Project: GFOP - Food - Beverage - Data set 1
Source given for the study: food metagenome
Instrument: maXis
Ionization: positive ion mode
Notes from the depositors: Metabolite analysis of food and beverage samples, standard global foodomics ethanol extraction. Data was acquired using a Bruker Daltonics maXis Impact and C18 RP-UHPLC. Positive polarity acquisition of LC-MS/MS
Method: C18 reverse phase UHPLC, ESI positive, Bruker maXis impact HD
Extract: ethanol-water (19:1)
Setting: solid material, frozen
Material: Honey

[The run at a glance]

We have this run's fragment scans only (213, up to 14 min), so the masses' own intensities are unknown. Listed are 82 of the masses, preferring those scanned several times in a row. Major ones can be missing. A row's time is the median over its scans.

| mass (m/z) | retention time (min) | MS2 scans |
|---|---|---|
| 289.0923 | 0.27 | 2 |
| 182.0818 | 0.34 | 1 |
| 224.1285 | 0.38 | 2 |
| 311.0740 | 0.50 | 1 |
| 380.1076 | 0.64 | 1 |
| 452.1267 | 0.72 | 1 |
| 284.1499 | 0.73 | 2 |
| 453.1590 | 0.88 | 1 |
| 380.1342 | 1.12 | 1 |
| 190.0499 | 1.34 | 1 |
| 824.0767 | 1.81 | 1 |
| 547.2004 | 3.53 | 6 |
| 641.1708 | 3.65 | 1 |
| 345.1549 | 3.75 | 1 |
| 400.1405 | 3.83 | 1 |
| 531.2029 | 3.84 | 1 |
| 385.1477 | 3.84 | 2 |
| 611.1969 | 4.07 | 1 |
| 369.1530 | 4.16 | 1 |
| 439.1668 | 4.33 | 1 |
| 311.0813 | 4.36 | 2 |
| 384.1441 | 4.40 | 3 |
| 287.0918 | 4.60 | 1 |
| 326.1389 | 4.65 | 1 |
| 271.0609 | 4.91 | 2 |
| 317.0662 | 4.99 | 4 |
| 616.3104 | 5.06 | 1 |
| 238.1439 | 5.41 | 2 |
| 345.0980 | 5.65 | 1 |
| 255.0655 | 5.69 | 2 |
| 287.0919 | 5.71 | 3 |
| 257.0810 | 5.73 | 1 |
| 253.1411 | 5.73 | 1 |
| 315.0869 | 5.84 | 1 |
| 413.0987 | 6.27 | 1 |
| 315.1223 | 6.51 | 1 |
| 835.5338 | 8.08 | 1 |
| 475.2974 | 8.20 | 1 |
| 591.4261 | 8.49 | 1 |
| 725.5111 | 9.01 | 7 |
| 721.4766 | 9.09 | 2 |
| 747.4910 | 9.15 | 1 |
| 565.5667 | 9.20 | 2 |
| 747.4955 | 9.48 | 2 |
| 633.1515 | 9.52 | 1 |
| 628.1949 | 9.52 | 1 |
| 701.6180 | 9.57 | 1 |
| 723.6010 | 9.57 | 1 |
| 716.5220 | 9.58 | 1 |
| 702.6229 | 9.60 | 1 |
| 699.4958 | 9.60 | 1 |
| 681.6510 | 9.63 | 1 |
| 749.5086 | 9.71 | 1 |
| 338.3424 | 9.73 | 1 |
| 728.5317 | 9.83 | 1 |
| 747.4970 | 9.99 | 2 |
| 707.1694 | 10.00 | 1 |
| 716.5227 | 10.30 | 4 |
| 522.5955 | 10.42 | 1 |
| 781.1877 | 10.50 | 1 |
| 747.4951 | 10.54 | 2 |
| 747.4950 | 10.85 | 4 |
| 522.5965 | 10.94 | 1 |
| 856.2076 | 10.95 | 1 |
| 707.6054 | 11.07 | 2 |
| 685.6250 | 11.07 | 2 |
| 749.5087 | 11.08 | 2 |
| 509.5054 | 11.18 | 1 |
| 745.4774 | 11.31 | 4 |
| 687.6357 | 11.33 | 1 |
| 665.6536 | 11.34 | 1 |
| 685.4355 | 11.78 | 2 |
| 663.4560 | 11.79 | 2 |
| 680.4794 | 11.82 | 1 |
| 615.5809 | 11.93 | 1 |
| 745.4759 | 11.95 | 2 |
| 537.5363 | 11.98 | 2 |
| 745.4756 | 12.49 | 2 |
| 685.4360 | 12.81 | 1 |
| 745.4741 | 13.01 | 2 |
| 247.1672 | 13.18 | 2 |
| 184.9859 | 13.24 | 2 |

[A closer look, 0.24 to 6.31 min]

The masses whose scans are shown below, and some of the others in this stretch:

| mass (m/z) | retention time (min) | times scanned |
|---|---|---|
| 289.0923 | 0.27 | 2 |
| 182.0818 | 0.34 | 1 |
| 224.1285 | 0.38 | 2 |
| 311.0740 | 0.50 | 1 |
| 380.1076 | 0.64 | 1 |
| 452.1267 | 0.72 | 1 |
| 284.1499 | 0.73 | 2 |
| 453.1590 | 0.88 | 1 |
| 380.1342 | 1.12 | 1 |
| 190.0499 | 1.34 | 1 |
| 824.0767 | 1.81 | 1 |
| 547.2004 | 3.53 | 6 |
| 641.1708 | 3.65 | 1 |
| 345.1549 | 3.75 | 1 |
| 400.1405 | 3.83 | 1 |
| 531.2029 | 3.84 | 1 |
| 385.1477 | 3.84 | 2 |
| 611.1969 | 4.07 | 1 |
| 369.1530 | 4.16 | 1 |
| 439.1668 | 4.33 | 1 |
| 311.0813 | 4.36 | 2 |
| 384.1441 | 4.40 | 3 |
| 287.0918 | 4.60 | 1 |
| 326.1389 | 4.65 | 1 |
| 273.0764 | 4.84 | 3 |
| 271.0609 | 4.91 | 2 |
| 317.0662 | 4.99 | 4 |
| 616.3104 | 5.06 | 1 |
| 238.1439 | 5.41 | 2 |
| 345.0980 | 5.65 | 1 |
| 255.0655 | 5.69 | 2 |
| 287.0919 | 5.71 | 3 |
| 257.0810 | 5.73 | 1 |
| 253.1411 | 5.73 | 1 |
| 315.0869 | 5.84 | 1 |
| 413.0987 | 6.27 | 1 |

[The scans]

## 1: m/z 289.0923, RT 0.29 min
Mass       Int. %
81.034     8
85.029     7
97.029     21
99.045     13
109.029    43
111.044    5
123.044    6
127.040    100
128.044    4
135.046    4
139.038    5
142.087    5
Composition C12H17O8+; not identified further. Estimated probability 1.00.

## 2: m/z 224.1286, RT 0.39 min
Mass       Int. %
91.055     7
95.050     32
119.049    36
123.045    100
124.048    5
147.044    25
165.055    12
[M]+ of C12H18NO3, probably tyrosine betaine, C[N+](C)(C)C(Cc1ccc(O)cc1)C(=O)O. Estimated probability 0.72.
Candidates for C12H18NO3 [M]+, with the chance of each:
  tyrosine betaine, C[N+](C)(C)C(Cc1ccc(O)cc1)C(=O)O, p=0.72
  something else, p=0.28

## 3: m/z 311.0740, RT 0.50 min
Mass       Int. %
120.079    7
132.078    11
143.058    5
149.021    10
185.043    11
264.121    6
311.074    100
Likely formula C12H16O8 ([M+Na]+, ion C12H16NaO8+). Estimated probability 0.98.
Candidates for C12H16O8 [M+Na]+, with the chance of each:
  Cc1occc(=O)c1OC1OC(CO)C(O)C(O)C1O, p=0.20
  Glucosylisomaltol, CC(=O)c1occc1OC1OC(CO)C(O)C(O)C1O, p=0.09
  something else, p=0.71

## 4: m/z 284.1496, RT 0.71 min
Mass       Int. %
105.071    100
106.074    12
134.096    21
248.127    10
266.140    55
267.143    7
Likely formula C14H21NO5 ([M+H]+, ion C14H22NO5+). Estimated probability 0.98.
Candidates for C14H21NO5 [M+H]+, with the chance of each:
  3,4,5,6-tetrahydroxy-2-(2-phenylethylamino)hexanal, O=CC(NCCc1ccccc1)C(O)C(O)C(O)CO, p=0.14
  OCC1OC(O)(CNCCc2ccccc2)C(O)C1O (in silico), p=0.05
  OC1COC(O)(CNCCc2ccccc2)C(O)C1O (in silico), p=0.05
  OCC1(O)OC(CNCCc2ccccc2)C(O)C1O, p=0.03
  something else, p=0.73

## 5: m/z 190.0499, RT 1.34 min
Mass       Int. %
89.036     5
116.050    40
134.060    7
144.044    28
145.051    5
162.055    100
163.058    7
Putatively Kynurenic acid (C10H7NO3, [M+H]+): O=C(O)c1cc(=O)c2ccccc2[nH]1

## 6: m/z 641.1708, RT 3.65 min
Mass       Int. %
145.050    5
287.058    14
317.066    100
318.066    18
Composition C28H33O17+; not identified further. Estimated probability 0.99.
Candidates for C28H32O17 [M+H]+, with the chance of each:
  Isorhamnetin 3-gentiobioside, COc1cc(-c2oc3cc(O)cc(O)c3c(=O)c2OC2OC(COC3OC(CO)C(O)C(O)C3O)C(O)C(O)C2O)ccc1O, p=0.07
  COc1c(-c2ccc(OC3OC(CO)C(O)C(O)C3O)c(O)c2)oc2cc(OC3OC(CO)C(O)C(O)C3O)cc(O)c2c1=O, p=0.04
  something else, p=0.89

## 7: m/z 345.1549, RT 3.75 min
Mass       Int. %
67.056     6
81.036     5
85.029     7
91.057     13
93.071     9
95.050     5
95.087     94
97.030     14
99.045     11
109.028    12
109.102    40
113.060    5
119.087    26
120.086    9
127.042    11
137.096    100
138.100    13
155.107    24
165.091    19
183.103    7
Composition C16H25O8+; not identified further. This scan alone may not settle the call. Estimated probability 0.92.

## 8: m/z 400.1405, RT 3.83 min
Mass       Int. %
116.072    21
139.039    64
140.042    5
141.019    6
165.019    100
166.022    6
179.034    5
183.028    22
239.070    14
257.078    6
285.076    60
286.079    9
Likely formula C21H21NO7 ([M+H]+, ion C21H22NO7+). Estimated probability 0.88. Likely class: Flavonoids.

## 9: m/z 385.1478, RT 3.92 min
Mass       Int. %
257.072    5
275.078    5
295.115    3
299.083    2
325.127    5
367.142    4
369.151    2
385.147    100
Ion formula probably C16H26NaO9+.

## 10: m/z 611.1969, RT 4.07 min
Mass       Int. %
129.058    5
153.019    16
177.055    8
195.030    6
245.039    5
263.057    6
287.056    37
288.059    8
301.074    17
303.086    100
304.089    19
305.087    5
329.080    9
Tentative: Neohesperidin (C28H34O15, [M+H]+), COc1ccc(C2CC(=O)c3c(O)cc(OC4OC(CO)C(O)C(O)C4OC4OC(C)C(O)C(O)C4O)cc3O2)cc1O, or a close isomer. The isomer Hesperidin (COc1ccc(C2CC(=O)c3c(O)cc(OC4OC(COC5OC(C)C(O)C(O)C5O)C(O)C(O)C4O)cc3O2)cc1O) fits about as well.

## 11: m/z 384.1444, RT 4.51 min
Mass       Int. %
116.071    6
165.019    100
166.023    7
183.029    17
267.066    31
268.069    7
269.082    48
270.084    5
Composition C21H22NO6+; not identified further. Estimated probability 0.91.

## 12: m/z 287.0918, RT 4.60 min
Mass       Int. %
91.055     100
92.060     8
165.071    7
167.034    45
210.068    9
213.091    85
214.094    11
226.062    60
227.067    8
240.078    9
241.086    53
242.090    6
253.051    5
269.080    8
Likely formula C16H14O5 ([M+H]+, ion C16H15O5+). Estimated probability 0.97.

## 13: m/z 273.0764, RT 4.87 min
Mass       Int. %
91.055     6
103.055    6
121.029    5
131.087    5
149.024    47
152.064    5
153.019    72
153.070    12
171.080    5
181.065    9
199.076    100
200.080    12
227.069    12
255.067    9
[M+H]+ of C15H12O5; best candidate, uncertain: Pinobanksin, O=C1c2c(O)cc(O)cc2OC(c2ccccc2)C1O. Estimated probability 0.65.
Candidates for C15H12O5 [M+H]+, with the chance of each:
  Pinobanksin, O=C1c2c(O)cc(O)cc2OC(c2ccccc2)C1O, p=0.65
  4,6,7-trihydroxy-3-phenyl-3,4-dihydrochromen-2-one, O=C1Oc2cc(O)c(O)cc2C(O)C1c1ccccc1, p=0.05
  something else, p=0.30

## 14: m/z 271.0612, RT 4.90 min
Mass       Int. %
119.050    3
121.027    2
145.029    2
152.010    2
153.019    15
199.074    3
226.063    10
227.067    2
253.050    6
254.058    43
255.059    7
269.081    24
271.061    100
Composition C15H11O5+; not identified further. Estimated probability 1.00.

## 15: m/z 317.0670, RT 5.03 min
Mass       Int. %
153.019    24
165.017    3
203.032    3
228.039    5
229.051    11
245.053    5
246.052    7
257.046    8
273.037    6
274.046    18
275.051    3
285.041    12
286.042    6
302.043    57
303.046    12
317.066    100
Ion formula probably C16H13O7+. Estimated probability 0.89. Likely class: Flavonoids. This scan alone may not settle the call.

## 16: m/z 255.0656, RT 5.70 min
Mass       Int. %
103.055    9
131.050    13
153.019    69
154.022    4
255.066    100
[M+H]+ of Chrysin (C15H10O4); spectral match. O=c1cc(-c2ccccc2)oc2cc(O)cc(O)c12 Alternative with the same formula: 7,4'-Dihydroxyflavone (O=c1cc(-c2ccc(O)cc2)oc2cc(O)ccc12).

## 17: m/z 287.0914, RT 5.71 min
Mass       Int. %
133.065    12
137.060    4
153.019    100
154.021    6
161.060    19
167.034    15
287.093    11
Neutral formula C16H14O5 ([M+H]+); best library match isosakuranetin, SMILES O1c2cc(O)cc(O)c2C(=O)CC1c1ccc(OC)cc1.

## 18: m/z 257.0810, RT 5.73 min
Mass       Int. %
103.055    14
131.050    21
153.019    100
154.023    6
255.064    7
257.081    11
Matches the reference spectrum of Pinocembrin. Formula C15H12O4, ion [M+H]+, structure O=C1CC(c2ccccc2)Oc2cc(O)cc(O)c21.

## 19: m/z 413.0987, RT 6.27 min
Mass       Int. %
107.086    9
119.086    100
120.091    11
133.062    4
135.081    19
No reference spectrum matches. Formula: undetermined. Fragments with one fitting formula: 135.081 C9H11O+, 119.086 C9H11+, 107.086 C8H11+.

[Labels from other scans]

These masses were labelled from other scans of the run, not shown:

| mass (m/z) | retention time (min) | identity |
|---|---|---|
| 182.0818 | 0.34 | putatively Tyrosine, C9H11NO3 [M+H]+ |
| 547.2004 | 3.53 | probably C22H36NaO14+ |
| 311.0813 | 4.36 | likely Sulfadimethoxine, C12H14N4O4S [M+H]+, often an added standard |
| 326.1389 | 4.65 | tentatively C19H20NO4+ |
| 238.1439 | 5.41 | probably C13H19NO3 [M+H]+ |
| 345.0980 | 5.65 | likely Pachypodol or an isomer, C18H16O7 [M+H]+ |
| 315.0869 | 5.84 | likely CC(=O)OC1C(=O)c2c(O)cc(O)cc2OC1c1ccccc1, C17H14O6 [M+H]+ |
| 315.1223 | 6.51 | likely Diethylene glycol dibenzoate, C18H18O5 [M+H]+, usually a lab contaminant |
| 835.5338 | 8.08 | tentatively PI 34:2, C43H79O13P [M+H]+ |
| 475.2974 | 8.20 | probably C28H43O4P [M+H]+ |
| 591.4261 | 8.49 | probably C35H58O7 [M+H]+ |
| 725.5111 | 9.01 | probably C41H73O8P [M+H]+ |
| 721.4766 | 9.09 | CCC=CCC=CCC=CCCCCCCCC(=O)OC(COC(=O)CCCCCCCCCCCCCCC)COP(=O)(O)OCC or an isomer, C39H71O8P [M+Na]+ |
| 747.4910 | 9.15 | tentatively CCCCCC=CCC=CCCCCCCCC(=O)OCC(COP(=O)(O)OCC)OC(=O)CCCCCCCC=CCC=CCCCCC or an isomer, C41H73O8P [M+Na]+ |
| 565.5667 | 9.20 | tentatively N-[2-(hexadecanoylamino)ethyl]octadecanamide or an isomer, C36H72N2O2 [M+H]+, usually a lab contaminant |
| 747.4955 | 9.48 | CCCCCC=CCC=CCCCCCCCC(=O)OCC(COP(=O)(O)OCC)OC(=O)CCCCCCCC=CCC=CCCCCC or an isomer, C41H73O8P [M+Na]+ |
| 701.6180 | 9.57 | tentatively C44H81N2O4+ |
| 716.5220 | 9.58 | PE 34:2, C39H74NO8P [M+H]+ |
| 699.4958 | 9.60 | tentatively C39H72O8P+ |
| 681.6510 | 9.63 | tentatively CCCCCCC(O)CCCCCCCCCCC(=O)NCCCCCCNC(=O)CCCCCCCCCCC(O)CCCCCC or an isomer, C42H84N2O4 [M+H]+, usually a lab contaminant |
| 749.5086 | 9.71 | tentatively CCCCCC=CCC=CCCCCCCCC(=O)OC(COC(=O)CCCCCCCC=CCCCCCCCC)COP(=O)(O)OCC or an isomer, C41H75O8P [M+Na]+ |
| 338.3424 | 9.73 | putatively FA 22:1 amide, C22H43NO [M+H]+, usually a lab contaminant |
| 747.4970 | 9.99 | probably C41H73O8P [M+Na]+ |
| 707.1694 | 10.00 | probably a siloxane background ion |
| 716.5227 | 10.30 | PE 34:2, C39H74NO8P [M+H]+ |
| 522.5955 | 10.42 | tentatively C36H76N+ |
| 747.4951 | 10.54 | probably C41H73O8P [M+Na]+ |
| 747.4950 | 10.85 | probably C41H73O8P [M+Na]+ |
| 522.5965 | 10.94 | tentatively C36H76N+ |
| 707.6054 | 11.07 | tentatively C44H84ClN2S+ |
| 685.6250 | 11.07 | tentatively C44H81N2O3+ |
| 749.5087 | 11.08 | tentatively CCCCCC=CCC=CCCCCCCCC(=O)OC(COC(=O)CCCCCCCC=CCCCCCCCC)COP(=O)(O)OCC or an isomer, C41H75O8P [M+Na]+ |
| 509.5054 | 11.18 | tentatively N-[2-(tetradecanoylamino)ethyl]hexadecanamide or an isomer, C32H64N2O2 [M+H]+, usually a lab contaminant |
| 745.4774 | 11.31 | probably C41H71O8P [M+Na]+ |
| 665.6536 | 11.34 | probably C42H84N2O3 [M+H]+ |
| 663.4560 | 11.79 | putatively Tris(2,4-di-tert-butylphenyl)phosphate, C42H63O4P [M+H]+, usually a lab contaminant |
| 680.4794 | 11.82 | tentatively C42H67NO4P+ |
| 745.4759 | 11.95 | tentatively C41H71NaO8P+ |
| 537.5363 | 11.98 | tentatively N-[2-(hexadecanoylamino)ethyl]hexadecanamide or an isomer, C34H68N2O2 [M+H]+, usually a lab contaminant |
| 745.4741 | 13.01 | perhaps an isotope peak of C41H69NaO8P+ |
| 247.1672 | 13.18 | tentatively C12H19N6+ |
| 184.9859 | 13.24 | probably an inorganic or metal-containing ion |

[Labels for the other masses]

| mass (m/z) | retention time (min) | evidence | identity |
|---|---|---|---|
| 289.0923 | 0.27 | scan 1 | C12H17O8+ |
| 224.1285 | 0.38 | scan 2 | likely tyrosine betaine, C12H18NO3 [M]+ |
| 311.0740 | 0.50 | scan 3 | probably C12H16O8 [M+Na]+ |
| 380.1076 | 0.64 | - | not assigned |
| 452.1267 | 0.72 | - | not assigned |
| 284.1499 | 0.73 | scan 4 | probably C14H21NO5 [M+H]+ |
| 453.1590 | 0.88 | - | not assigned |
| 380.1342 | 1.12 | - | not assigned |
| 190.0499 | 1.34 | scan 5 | putatively Kynurenic acid, C10H7NO3 [M+H]+ |
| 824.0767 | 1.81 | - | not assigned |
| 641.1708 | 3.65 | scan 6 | C28H33O17+ |
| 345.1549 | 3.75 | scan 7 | probably C16H25O8+ |
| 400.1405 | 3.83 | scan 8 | probably C21H21NO7 [M+H]+ |
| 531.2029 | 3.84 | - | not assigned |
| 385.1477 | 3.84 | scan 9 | tentatively C16H26NaO9+ |
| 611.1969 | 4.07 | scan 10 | tentatively Neohesperidin or an isomer, C28H34O15 [M+H]+ |
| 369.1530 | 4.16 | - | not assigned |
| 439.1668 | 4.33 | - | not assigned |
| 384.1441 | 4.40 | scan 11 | C21H22NO6+ |
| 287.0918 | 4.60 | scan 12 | probably C16H14O5 [M+H]+ |
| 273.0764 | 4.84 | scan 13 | tentatively Pinobanksin, C15H12O5 [M+H]+ |
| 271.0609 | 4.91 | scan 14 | C15H11O5+ |
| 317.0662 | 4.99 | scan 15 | tentatively C16H13O7+ |
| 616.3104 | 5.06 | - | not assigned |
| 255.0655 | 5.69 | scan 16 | putatively Chrysin or an isomer, C15H10O4 [M+H]+ |
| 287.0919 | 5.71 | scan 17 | putatively isosakuranetin, C16H14O5 [M+H]+ |
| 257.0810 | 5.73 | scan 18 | putatively Pinocembrin, C15H12O4 [M+H]+ |
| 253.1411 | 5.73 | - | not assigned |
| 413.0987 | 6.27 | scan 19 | not assigned |
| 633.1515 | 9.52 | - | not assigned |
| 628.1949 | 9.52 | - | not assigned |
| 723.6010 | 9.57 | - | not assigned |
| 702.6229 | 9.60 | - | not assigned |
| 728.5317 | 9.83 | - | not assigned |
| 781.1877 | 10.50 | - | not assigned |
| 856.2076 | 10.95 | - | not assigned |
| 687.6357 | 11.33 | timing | probably [M+Na]+ of the molecule that gives 665.6536 (C42H84N2O3) |
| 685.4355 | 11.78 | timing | probably [M+Na]+ of the molecule that gives 663.4560 (putatively Tris(2,4-di-tert-butylphenyl)phosphate), usually a lab contaminant |
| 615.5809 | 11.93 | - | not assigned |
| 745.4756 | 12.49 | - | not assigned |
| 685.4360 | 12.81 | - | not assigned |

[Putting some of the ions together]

- At 11.34 min, 2 masses probably come from one molecule, C42H84N2O3: 665.6536 [M+H]+ and 687.6357 [M+Na]+.
- At 11.79 min, 2 masses probably come from one molecule, putatively Tris(2,4-di-tert-butylphenyl)phosphate (C42H63O4P), usually a lab contaminant: 663.4560 [M+H]+ and 685.4355 [M+Na]+.